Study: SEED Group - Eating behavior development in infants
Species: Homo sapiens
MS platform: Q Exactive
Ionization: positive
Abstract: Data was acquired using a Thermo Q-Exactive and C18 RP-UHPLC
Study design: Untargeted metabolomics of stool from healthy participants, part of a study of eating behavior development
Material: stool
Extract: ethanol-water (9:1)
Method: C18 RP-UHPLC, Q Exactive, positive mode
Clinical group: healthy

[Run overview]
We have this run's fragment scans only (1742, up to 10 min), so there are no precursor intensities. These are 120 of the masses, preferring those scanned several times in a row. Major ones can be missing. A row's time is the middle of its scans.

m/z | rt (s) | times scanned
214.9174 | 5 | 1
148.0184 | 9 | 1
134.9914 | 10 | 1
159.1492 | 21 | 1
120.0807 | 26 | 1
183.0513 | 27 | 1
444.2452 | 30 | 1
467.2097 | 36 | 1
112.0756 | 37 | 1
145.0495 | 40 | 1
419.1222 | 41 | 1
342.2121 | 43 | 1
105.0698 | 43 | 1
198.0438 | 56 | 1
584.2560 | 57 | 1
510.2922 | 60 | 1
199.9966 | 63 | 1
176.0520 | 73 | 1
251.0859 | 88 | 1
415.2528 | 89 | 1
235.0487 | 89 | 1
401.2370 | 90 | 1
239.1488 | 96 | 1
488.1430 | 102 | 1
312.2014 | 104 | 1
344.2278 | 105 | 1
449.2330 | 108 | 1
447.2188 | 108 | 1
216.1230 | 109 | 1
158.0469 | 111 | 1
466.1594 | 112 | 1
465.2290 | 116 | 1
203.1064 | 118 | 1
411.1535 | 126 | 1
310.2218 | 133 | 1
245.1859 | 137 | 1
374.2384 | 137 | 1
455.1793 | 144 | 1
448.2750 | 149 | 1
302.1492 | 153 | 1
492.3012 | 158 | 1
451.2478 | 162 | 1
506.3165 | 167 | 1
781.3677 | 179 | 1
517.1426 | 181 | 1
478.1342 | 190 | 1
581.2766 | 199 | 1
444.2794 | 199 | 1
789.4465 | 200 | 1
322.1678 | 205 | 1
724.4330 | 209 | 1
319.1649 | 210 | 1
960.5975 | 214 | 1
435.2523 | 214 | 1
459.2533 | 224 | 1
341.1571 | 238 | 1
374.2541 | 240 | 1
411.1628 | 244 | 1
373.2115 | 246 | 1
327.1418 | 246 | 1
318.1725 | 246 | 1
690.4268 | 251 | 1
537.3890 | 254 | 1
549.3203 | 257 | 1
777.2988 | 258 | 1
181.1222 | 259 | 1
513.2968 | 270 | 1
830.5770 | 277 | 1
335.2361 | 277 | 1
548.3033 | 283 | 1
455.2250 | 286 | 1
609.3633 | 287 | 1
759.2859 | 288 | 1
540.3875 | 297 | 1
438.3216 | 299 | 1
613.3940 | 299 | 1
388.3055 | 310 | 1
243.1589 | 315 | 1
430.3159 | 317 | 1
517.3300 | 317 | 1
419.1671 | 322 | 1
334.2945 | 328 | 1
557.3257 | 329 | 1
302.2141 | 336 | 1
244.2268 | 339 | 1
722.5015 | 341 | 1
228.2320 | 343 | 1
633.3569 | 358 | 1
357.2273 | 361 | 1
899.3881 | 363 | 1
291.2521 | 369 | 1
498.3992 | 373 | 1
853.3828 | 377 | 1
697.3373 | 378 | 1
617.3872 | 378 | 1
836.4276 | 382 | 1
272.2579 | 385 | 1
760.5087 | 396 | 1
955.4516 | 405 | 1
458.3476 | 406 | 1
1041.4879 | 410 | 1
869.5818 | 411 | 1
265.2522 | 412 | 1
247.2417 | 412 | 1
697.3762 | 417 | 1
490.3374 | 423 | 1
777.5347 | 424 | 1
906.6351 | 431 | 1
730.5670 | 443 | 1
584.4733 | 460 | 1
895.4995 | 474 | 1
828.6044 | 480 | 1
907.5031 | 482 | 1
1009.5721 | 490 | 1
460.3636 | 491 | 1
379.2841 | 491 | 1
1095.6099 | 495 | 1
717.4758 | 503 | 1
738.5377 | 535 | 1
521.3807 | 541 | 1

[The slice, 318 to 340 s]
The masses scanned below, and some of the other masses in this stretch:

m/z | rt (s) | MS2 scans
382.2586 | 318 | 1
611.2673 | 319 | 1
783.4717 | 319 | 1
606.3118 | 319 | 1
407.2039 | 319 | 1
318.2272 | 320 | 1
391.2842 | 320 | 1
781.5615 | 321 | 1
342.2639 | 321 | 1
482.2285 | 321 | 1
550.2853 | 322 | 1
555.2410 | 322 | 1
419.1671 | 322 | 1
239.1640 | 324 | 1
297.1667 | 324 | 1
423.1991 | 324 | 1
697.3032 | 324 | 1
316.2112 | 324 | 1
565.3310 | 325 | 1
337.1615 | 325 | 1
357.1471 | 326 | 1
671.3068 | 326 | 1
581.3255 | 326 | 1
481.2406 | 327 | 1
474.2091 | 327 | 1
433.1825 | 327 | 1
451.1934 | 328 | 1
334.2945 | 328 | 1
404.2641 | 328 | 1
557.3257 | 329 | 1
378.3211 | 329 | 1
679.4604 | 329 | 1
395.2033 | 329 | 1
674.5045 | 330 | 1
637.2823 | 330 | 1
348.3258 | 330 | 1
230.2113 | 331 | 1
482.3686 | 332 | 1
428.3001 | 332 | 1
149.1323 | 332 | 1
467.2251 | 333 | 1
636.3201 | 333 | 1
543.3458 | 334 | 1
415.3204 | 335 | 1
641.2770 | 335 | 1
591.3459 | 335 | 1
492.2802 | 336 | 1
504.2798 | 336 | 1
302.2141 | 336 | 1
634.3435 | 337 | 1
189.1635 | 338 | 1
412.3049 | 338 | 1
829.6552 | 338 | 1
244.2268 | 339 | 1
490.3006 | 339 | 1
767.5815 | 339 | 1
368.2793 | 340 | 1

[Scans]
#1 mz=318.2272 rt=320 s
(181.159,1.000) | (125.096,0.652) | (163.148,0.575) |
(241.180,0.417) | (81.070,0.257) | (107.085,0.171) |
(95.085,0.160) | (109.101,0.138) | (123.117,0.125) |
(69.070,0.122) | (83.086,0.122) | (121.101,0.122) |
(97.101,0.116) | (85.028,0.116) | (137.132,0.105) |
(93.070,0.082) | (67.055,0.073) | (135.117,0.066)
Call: C16H32NO5+; most likely C16H28O5 as [M+NH4]+. No structure assigned. (p = 0.93).
Peaks: 241.180 = C14H25O3+ (loss of C2H7NO2); 181.159 = C12H21O+; 163.148 = C12H19+; 137.132 = C10H17+; 135.117 = C10H15+; 125.096 = C8H13O+; 123.117 = C9H15+; 121.101 = C9H13+; 109.101 = C8H13+; 107.085 = C8H11+; 97.101 = C7H13+; 95.085 = C7H11+; 93.070 = C7H9+; 85.028 = C4H5O2+; 83.086 = C6H11+; 81.070 = C6H9+; 69.070 = C5H9+; 67.055 = C5H7+

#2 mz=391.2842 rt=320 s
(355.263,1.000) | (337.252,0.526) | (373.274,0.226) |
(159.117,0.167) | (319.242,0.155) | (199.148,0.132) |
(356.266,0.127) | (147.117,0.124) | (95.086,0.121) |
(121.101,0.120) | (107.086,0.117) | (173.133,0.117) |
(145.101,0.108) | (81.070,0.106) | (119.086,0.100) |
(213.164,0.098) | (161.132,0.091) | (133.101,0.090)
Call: The ion is C24H39O4+. (p = 1.00). Class: Steroids and steroid derivatives.
Peaks: 373.274 = C24H37O3+ (loss of H2O); 355.263 = C24H35O2+ (loss of 2 H2O); 337.252 = C24H33O+ (loss of 3 H2O); 319.242 = C24H31+; 213.164 = C16H21+; 199.148 = C15H19+; 173.133 = C13H17+; 161.132 = C12H17+; 159.117 = C12H15+; 147.117 = C11H15+; 145.101 = C11H13+; 121.101 = C9H13+; 119.086 = C9H11+; 107.086 = C8H11+; 95.086 = C7H11+; 81.070 = C6H9+

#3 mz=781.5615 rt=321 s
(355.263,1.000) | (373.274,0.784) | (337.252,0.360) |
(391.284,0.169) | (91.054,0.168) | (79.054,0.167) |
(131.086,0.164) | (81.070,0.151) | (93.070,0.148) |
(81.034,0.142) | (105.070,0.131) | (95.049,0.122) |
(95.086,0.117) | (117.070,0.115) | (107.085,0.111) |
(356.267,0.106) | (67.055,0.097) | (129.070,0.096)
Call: The ion is C48H77O8+. (p = 0.98). Class: Steroids and steroid derivatives.
Peaks: 391.284 = C24H39O4+; 373.274 = C24H37O3+; 355.263 = C24H35O2+; 337.252 = C24H33O+; 131.086 = C10H11+; 129.070 = C10H9+; 117.070 = C9H9+; 107.085 = C8H11+; 105.070 = C8H9+; 95.086 = C7H11+; 95.049 = C6H7O+; 93.070 = C7H9+; 91.054 = C7H7+; 81.070 = C6H9+; 81.034 = C5H5O+; 79.054 = C6H7+; 67.055 = C5H7+

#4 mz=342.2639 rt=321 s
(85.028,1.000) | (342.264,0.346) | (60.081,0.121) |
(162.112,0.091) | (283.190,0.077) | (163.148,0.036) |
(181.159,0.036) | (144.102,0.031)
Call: Fragments are those of a acylcarnitine. Mass fits CAR 12:1, C19H35NO4, as [M+H]+.
Peaks: 342.264 = C19H36NO4+ (precursor); 283.190 = C16H27O4+ (loss of C3H9N); 162.112 = C7H16NO3+; 85.028 = C4H5O2+; 60.081 = C3H10N+

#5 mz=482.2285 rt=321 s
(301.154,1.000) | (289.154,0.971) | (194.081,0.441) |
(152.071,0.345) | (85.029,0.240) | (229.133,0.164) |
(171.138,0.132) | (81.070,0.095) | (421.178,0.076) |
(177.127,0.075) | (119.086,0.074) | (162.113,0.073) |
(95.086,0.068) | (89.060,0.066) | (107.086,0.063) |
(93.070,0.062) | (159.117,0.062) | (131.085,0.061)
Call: C26H32N3O6+; most likely C26H31N3O6 as [M+H]+. No structure assigned. This scan alone may not settle the call. (p = 0.75).
Peaks: 301.154 = C17H21N2O3+; 289.154 = C16H21N2O3+; 229.133 = C14H17N2O+; 194.081 = C10H12NO3+; 177.127 = C12H17O+; 171.138 = C10H19O2+; 162.113 = C7H16NO3+; 159.117 = C12H15+; 152.071 = C8H10NO2+; 131.085 = C10H11+; 119.086 = C9H11+; 107.086 = C8H11+; 95.086 = C7H11+; 93.070 = C7H9+; 85.029 = C4H5O2+; 81.070 = C6H9+

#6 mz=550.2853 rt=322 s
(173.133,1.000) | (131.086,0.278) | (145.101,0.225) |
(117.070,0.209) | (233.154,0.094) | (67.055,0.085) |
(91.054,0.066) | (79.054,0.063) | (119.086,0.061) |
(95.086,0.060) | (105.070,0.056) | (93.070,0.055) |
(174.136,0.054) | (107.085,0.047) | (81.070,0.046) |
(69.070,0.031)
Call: C25H44NO12+; most likely C25H40O12 as [M+NH4]+. No structure assigned. (p = 0.79).
Peaks: 233.154 = C15H21O2+; 173.133 = C13H17+; 145.101 = C11H13+; 131.086 = C10H11+; 119.086 = C9H11+; 117.070 = C9H9+; 107.085 = C8H11+; 105.070 = C8H9+; 95.086 = C7H11+; 93.070 = C7H9+; 91.054 = C7H7+; 81.070 = C6H9+; 79.054 = C6H7+; 67.055 = C5H7+

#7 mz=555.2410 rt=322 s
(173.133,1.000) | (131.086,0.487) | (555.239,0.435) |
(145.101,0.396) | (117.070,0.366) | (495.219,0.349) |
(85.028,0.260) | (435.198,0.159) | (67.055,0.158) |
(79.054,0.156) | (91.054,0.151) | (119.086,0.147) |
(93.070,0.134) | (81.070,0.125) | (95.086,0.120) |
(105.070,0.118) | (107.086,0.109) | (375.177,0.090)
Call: Elutes with scan 6, and together they fit one molecule, C25H40O12, as [M+NH4]+ there and [M+Na]+ here. The ion is then C25H40NaO12+.
Peaks: 555.239 = C25H40NaO12+ (precursor); 495.219 = C23H36NaO10+ (loss of C2H4O2); 435.198 = C21H32NaO8+; 375.177 = C19H28NaO6+; 173.133 = C13H17+; 145.101 = C11H13+; 131.086 = C10H11+; 119.086 = C9H11+; 117.070 = C9H9+; 107.086 = C8H11+; 105.070 = C8H9+; 95.086 = C7H11+; 93.070 = C7H9+; 91.054 = C7H7+; 85.028 = C4H5O2+; 81.070 = C6H9+; 79.054 = C6H7+; 67.055 = C5H7+

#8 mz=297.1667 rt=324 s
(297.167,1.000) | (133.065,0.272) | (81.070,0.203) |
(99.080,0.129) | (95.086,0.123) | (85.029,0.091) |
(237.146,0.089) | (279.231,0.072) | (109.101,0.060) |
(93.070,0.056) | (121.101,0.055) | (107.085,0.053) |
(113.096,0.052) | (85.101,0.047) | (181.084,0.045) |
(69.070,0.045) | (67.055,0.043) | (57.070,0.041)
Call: Tentative composition C14H26NaO5+. This ion alone may not settle the call. (p = 0.85).
Peaks: 297.167 = C14H26NaO5+ (precursor); 237.146 = C12H22NaO3+ (loss of C2H4O2); 181.084 = C8H14NaO3+; 133.065 = C9H9O+; 121.101 = C9H13+; 113.096 = C7H13O+; 109.101 = C8H13+; 107.085 = C8H11+; 99.080 = C6H11O+; 95.086 = C7H11+; 93.070 = C7H9+; 85.101 = C6H13+; 85.029 = C4H5O2+; 81.070 = C6H9+; 69.070 = C5H9+; 67.055 = C5H7+; 57.070 = C4H9+

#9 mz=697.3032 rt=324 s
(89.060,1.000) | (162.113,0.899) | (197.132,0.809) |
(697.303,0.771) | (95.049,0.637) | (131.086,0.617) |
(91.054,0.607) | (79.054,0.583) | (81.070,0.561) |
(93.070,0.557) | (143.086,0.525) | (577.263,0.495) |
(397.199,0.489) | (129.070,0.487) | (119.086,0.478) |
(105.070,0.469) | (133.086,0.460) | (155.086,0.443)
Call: Low-mass fragments fit 162.113 C7H16NO3+, 155.086 C12H11+, 143.086 C11H11+, 131.086 C10H11+, 129.070 C10H9+, 119.086 C9H11+, 105.070 C8H9+, 95.049 C6H7O+, 93.070 C7H9+, 91.054 C7H7+, 89.060 C4H9O2+, 81.070 C6H9+, 79.054 C6H7+.

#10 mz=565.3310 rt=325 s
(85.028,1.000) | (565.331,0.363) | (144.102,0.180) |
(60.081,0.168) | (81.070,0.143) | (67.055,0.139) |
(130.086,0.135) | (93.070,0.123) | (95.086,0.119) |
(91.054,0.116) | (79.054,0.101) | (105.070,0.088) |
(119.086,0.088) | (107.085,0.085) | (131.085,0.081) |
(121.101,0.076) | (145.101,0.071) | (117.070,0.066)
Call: Low-mass fragments fit 145.101 C11H13+, 144.102 C7H14NO2+, 131.085 C10H11+, 130.086 C6H12NO2+, 121.101 C9H13+, 119.086 C9H11+, 117.070 C9H9+, 107.085 C8H11+, 105.070 C8H9+, 95.086 C7H11+, 93.070 C7H9+, 91.054 C7H7+, 85.028 C4H5O2+, 81.070 C6H9+, 79.054 C6H7+, 67.055 C5H7+, 60.081 C3H10N+.

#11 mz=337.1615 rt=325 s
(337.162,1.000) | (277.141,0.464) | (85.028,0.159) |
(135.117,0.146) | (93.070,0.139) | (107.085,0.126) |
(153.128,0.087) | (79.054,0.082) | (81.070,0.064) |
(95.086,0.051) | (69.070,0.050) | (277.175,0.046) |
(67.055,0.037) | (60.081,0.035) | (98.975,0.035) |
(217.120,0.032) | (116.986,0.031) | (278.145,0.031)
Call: C16H26NaO6+; most likely C16H26O6 as [M+Na]+. No structure assigned. (p = 0.71).
Ranked candidates for C16H26O6 [M+Na]+: CC(=O)OCC(C)C1CC(OC(C)=O)C(C)C1COC(C)=O (23%); CC(=O)OCC1(C)CCCC(OC(C)=O)C1(C)COC(C)=O (11%); CC(=O)OC1CC(C)(C(C)C)CC(OC(C)=O)C1OC(C)=O (8%); CC(=O)OCC(OC(C)=O)C(C)(C)C(C=C(C)C)OC(C)=O (8%); something else (50%)
Peaks: 337.162 = C16H26NaO6+ (precursor); 277.141 = C14H22NaO4+ (loss of C2H4O2); 217.120 = C12H18NaO2+; 153.128 = C10H17O+; 135.117 = C10H15+; 107.085 = C8H11+; 95.086 = C7H11+; 93.070 = C7H9+; 85.028 = C4H5O2+; 81.070 = C6H9+; 79.054 = C6H7+; 69.070 = C5H9+; 67.055 = C5H7+

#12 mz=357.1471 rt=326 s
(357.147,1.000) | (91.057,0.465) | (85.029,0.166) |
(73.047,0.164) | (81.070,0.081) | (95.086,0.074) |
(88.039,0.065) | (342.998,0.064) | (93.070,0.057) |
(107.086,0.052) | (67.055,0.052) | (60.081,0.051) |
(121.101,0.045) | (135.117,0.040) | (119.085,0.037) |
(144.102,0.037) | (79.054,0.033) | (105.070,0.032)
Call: Low-mass fragments fit 144.102 C7H14NO2+, 135.117 C10H15+, 121.101 C9H13+, 119.085 C9H11+, 107.086 C8H11+, 105.070 C8H9+, 95.086 C7H11+, 93.070 C7H9+, 88.039 C3H6NO2+, 85.029 C4H5O2+, 81.070 C6H9+, 79.054 C6H7+, 67.055 C5H7+, 60.081 C3H10N+.

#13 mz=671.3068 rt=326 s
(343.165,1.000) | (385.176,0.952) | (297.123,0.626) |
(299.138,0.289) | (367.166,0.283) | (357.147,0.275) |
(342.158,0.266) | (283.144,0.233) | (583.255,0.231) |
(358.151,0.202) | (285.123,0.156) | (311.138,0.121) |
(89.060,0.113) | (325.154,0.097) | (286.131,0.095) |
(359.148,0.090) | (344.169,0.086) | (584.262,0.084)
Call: Tentative composition C37H43N4O8+. (p = 0.59).
Peaks: 583.255 = C33H35N4O6+ (loss of C4H8O2); 385.176 = C21H25N2O5+; 367.166 = C21H23N2O4+; 358.151 = C16H24NO8+; 357.147 = C24H21O3+; 343.165 = C19H23N2O4+; 342.158 = C19H22N2O4+•; 325.154 = C19H21N2O3+; 311.138 = C18H19N2O3+; 299.138 = C17H19N2O3+; 297.123 = C17H17N2O3+; 285.123 = C16H17N2O3+; 283.144 = C17H19N2O2+

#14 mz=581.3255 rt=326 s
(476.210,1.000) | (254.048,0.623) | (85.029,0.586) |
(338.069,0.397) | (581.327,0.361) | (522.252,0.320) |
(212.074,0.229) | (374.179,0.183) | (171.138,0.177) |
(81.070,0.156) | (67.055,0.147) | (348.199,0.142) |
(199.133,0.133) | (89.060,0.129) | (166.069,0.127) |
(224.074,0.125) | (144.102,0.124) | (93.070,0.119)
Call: Precursor loses C3H9N to 522.252. Low-mass fragments fit 171.138 C10H19O2+, 144.102 C7H14NO2+, 93.070 C7H9+, 89.060 C4H9O2+, 85.029 C4H5O2+, 81.070 C6H9+, 67.055 C5H7+.

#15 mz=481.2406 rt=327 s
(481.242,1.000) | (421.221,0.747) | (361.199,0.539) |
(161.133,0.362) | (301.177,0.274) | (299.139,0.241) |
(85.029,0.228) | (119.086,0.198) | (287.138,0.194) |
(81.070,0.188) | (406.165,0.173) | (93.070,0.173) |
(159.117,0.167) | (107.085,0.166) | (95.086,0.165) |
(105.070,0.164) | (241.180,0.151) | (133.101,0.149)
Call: Tentative composition C23H38NaO9+. (p = 0.59).
Peaks: 481.242 = C23H38NaO9+ (precursor); 361.199 = C19H30NaO5+; 301.177 = C17H26NaO3+; 241.180 = C14H25O3+; 161.133 = C12H17+; 159.117 = C12H15+; 119.086 = C9H11+; 107.085 = C8H11+; 105.070 = C8H9+; 95.086 = C7H11+; 93.070 = C7H9+; 85.029 = C4H5O2+; 81.070 = C6H9+

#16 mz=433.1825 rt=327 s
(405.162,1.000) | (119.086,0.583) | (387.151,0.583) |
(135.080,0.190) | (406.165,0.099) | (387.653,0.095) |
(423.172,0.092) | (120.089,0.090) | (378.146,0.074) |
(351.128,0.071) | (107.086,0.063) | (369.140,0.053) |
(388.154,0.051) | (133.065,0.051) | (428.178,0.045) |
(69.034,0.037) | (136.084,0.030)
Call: Low-mass fragments fit 135.080 C9H11O+, 119.086 C9H11+, 107.086 C8H11+.

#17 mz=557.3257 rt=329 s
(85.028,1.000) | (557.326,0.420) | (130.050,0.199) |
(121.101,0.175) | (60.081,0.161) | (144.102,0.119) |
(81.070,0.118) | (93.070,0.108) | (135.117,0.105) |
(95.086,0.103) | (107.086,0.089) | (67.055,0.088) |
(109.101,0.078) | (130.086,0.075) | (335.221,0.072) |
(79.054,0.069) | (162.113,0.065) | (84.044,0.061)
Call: Low-mass fragments fit 162.113 C7H16NO3+, 144.102 C7H14NO2+, 135.117 C10H15+, 130.086 C6H12NO2+, 130.050 C5H8NO3+, 121.101 C9H13+, 109.101 C8H13+, 107.086 C8H11+, 95.086 C7H11+, 93.070 C7H9+, 85.028 C4H5O2+, 84.044 C4H6NO+, 81.070 C6H9+, 79.054 C6H7+, 67.055 C5H7+, 60.081 C3H10N+. Ranked ion formulas (unconfirmed): C28H49N2O7S+, score 0.16.

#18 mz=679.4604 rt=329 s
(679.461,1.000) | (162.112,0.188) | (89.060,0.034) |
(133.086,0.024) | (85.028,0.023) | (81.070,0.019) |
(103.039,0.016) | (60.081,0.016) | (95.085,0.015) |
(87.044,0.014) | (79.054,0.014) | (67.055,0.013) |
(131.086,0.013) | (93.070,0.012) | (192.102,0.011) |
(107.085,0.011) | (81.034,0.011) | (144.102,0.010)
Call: Tentative composition C33H68NaO12+. This ion alone may not settle the call.

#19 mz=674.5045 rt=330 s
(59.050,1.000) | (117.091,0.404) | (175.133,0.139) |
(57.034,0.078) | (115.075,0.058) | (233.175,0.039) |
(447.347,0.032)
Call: PPG (11), CC(O)COC(C)COC(C)COC(C)COC(C)COC(C)COC(C)COC(C)COC(C)COC(C)COC(C)CO; C33H68O12, [M+NH4]+. No standard was run. (p = 0.94). Class: Organooxygen compounds.
Ranked candidates for C33H68O12 [M+NH4]+: PPG (11), CC(O)COC(C)COC(C)COC(C)COC(C)COC(C)COC(C)COC(C)COC(C)COC(C)COC(C)CO (94%); something else (6%)
Peaks: 175.133 = C9H19O3+; 117.091 = C6H13O2+; 115.075 = C6H11O2+; 59.050 = C3H7O+; 57.034 = C3H5O+

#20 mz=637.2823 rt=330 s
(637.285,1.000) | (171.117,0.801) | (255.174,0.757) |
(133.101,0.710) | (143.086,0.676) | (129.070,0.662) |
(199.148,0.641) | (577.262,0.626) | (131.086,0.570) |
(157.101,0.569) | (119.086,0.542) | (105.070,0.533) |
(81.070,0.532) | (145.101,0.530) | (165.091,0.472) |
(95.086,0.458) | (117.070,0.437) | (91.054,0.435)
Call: Tentative composition C30H46NaO13+. (p = 0.56).
Peaks: 637.285 = C30H46NaO13+ (precursor); 577.262 = C28H42NaO11+ (loss of C2H4O2); 255.174 = C18H23O+; 199.148 = C15H19+; 171.117 = C13H15+; 165.091 = C10H13O2+; 157.101 = C12H13+; 145.101 = C11H13+; 143.086 = C11H11+; 131.086 = C10H11+; 129.070 = C10H9+; 119.086 = C9H11+; 117.070 = C9H9+; 105.070 = C8H9+; 95.086 = C7H11+; 91.054 = C7H7+; 81.070 = C6H9+

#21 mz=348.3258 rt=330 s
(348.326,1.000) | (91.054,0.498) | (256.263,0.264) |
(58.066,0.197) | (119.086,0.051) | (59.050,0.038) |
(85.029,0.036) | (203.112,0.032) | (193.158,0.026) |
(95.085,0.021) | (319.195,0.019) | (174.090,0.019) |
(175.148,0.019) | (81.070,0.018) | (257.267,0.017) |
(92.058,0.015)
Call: C23H42NO+; most likely C23H42NO as [M]+. No structure assigned. (p = 0.88). Class: Benzene and substituted derivatives.
Ranked candidates for C23H42NO [M]+: CCCCCCCCCCCCC(O)C[N+](C)(C)Cc1ccccc1 (in silico) (8%); CC(O)CCCCCCCCCCCC[N+](C)(C)Cc1ccccc1 (in silico) (3%); something else (89%)
Peaks: 348.326 = C23H42NO+ (precursor); 256.263 = C16H34NO+ (loss of C7H8); 193.158 = C13H21O+; 119.086 = C9H11+; 95.085 = C7H11+; 91.054 = C7H7+; 59.050 = C3H7O+; 58.066 = C3H8N+

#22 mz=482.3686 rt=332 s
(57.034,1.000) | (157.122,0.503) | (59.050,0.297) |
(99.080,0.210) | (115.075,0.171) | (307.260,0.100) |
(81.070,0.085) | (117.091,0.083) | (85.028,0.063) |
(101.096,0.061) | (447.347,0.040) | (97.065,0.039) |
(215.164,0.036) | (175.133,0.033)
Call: C24H52NO8+; most likely C24H48O8 as [M+NH4]+. No structure assigned. (p = 0.88).
Ranked candidates for C24H48O8 [M+NH4]+: C=CCOCC(C)OCC(C)OCC(C)OCC(C)OCC(C)OCC(C)OCC(C)O (in silico) (10%); 1,5,9,13,17,21,25,29-octaoxacyclodotriacontane, C1COCCCOCCCOCCCOCCCOCCCOCCCOCCCOC1 (8%); something else (82%)
Peaks: 157.122 = C9H17O2+; 117.091 = C6H13O2+; 115.075 = C6H11O2+; 101.096 = C6H13O+; 99.080 = C6H11O+; 85.028 = C4H5O2+; 81.070 = C6H9+; 59.050 = C3H7O+; 57.034 = C3H5O+

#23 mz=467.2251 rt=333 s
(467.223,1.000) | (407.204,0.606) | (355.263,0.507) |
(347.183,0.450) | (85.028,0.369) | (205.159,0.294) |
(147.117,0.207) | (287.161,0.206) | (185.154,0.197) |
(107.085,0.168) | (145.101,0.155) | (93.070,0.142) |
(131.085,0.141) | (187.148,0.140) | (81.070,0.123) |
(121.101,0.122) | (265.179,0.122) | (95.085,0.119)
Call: C22H36NaO9+; most likely C22H36O9 as [M+Na]+. No structure assigned. (p = 0.84).
Peaks: 467.223 = C22H36NaO9+ (precursor); 407.204 = C20H32NaO7+ (loss of C2H4O2); 347.183 = C18H28NaO5+; 287.161 = C16H24NaO3+; 265.179 = C16H25O3+; 205.159 = C14H21O+; 187.148 = C14H19+; 185.154 = C11H21O2+; 147.117 = C11H15+; 145.101 = C11H13+; 131.085 = C10H11+; 121.101 = C9H13+; 107.085 = C8H11+; 95.085 = C7H11+; 93.070 = C7H9+; 85.028 = C4H5O2+; 81.070 = C6H9+

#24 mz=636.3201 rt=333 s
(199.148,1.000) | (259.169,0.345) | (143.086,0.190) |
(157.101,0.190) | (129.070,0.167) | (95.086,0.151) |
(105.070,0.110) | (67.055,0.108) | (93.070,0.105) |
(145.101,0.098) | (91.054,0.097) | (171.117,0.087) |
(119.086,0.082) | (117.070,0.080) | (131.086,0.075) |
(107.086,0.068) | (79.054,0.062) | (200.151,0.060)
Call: Low-mass fragments fit 171.117 C13H15+, 157.101 C12H13+, 145.101 C11H13+, 143.086 C11H11+, 131.086 C10H11+, 129.070 C10H9+, 119.086 C9H11+, 117.070 C9H9+, 107.086 C8H11+, 105.070 C8H9+, 95.086 C7H11+, 93.070 C7H9+, 91.054 C7H7+, 79.054 C6H7+, 67.055 C5H7+. Ranked ion formulas (unconfirmed): C33H50NO9S+, score 0.10.

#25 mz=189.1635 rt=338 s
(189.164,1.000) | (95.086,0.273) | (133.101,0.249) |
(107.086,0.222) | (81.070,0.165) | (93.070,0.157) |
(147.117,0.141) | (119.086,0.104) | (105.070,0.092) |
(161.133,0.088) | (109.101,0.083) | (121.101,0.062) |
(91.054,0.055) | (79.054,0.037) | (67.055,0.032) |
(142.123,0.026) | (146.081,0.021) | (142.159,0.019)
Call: The ion is C14H21+. (p = 1.00).
Peaks: 189.164 = C14H21+ (precursor); 161.133 = C12H17+ (loss of C2H4); 147.117 = C11H15+ (loss of C3H6); 121.101 = C9H13+ (loss of C5H8); 119.086 = C9H11+ (loss of C5H10); 109.101 = C8H13+ (loss of C6H8); 107.086 = C8H11+ (loss of C6H10); 105.070 = C8H9+ (loss of C6H12); 95.086 = C7H11+ (loss of C7H10); 93.070 = C7H9+ (loss of C7H12); 91.054 = C7H7+ (loss of C7H14); 81.070 = C6H9+; 79.054 = C6H7+; 67.055 = C5H7+

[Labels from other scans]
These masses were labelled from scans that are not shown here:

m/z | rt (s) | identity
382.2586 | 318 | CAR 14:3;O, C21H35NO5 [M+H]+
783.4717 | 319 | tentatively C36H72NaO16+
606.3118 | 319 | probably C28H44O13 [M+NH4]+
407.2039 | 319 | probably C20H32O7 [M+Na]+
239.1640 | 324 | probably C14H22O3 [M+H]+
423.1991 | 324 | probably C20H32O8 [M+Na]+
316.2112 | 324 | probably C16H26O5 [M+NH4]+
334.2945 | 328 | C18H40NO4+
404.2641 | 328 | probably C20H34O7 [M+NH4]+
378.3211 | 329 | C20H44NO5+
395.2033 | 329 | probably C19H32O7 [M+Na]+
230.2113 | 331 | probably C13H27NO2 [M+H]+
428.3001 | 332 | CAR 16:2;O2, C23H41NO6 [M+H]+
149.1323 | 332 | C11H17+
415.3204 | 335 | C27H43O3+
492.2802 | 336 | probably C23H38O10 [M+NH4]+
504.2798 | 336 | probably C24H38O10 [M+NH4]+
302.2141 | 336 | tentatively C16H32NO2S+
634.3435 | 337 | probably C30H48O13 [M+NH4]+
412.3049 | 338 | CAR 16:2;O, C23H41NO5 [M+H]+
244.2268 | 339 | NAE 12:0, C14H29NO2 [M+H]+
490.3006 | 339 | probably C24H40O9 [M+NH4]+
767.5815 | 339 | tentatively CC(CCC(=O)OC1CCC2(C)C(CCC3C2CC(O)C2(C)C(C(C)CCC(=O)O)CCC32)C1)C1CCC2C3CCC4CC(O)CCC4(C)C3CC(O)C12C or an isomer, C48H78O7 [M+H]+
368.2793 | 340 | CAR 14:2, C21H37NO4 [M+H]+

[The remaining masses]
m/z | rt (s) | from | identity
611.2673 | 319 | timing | probably [M+Na]+ of the molecule that gives 606.3118 (C28H44O13)
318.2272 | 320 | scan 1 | probably C16H28O5 [M+NH4]+
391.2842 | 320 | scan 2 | C24H39O4+
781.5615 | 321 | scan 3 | C48H77O8+
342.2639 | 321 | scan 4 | CAR 12:1, C19H35NO4 [M+H]+
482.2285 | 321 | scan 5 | probably C26H31N3O6 [M+H]+
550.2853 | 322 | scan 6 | probably C25H40O12 [M+NH4]+
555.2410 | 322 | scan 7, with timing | probably [M+Na]+ of the molecule that gives 550.2853 (C25H40O12)
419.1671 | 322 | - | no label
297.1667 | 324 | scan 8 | tentatively C14H26NaO5+
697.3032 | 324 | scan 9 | no label
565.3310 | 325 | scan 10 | no label
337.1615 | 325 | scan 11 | probably C16H26O6 [M+Na]+
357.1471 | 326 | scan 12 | no label
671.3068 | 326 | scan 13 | tentatively C37H43N4O8+
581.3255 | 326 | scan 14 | no label
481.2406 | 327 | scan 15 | tentatively C23H38NaO9+
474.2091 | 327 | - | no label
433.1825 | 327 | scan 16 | no label
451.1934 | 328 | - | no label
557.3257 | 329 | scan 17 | no label
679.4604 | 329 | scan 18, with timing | probably [M+Na]+ of the molecule that gives 674.5045 (PPG (11)), usually a lab contaminant
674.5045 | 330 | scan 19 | PPG (11), C33H68O12 [M+NH4]+, usually a lab contaminant
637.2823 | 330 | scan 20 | tentatively C30H46NaO13+
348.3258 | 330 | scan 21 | probably C23H42NO [M]+
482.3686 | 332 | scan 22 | probably C24H48O8 [M+NH4]+
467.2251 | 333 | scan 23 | probably C22H36O9 [M+Na]+
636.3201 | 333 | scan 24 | no label
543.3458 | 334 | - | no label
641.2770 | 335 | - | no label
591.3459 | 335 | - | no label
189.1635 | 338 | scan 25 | C14H21+
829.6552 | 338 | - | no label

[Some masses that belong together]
- At 319 s, 2 masses probably come from one molecule, C28H44O13: 606.3118 [M+NH4]+ and 611.2673 [M+Na]+.
- At 322 s, 2 masses probably come from one molecule, C25H40O12: 550.2853 [M+NH4]+ and 555.2410 [M+Na]+.
- At 330 s, 2 masses probably come from one molecule, PPG (11) (C33H68O12), usually a lab contaminant: 674.5045 [M+NH4]+ and 679.4604 [M+Na]+.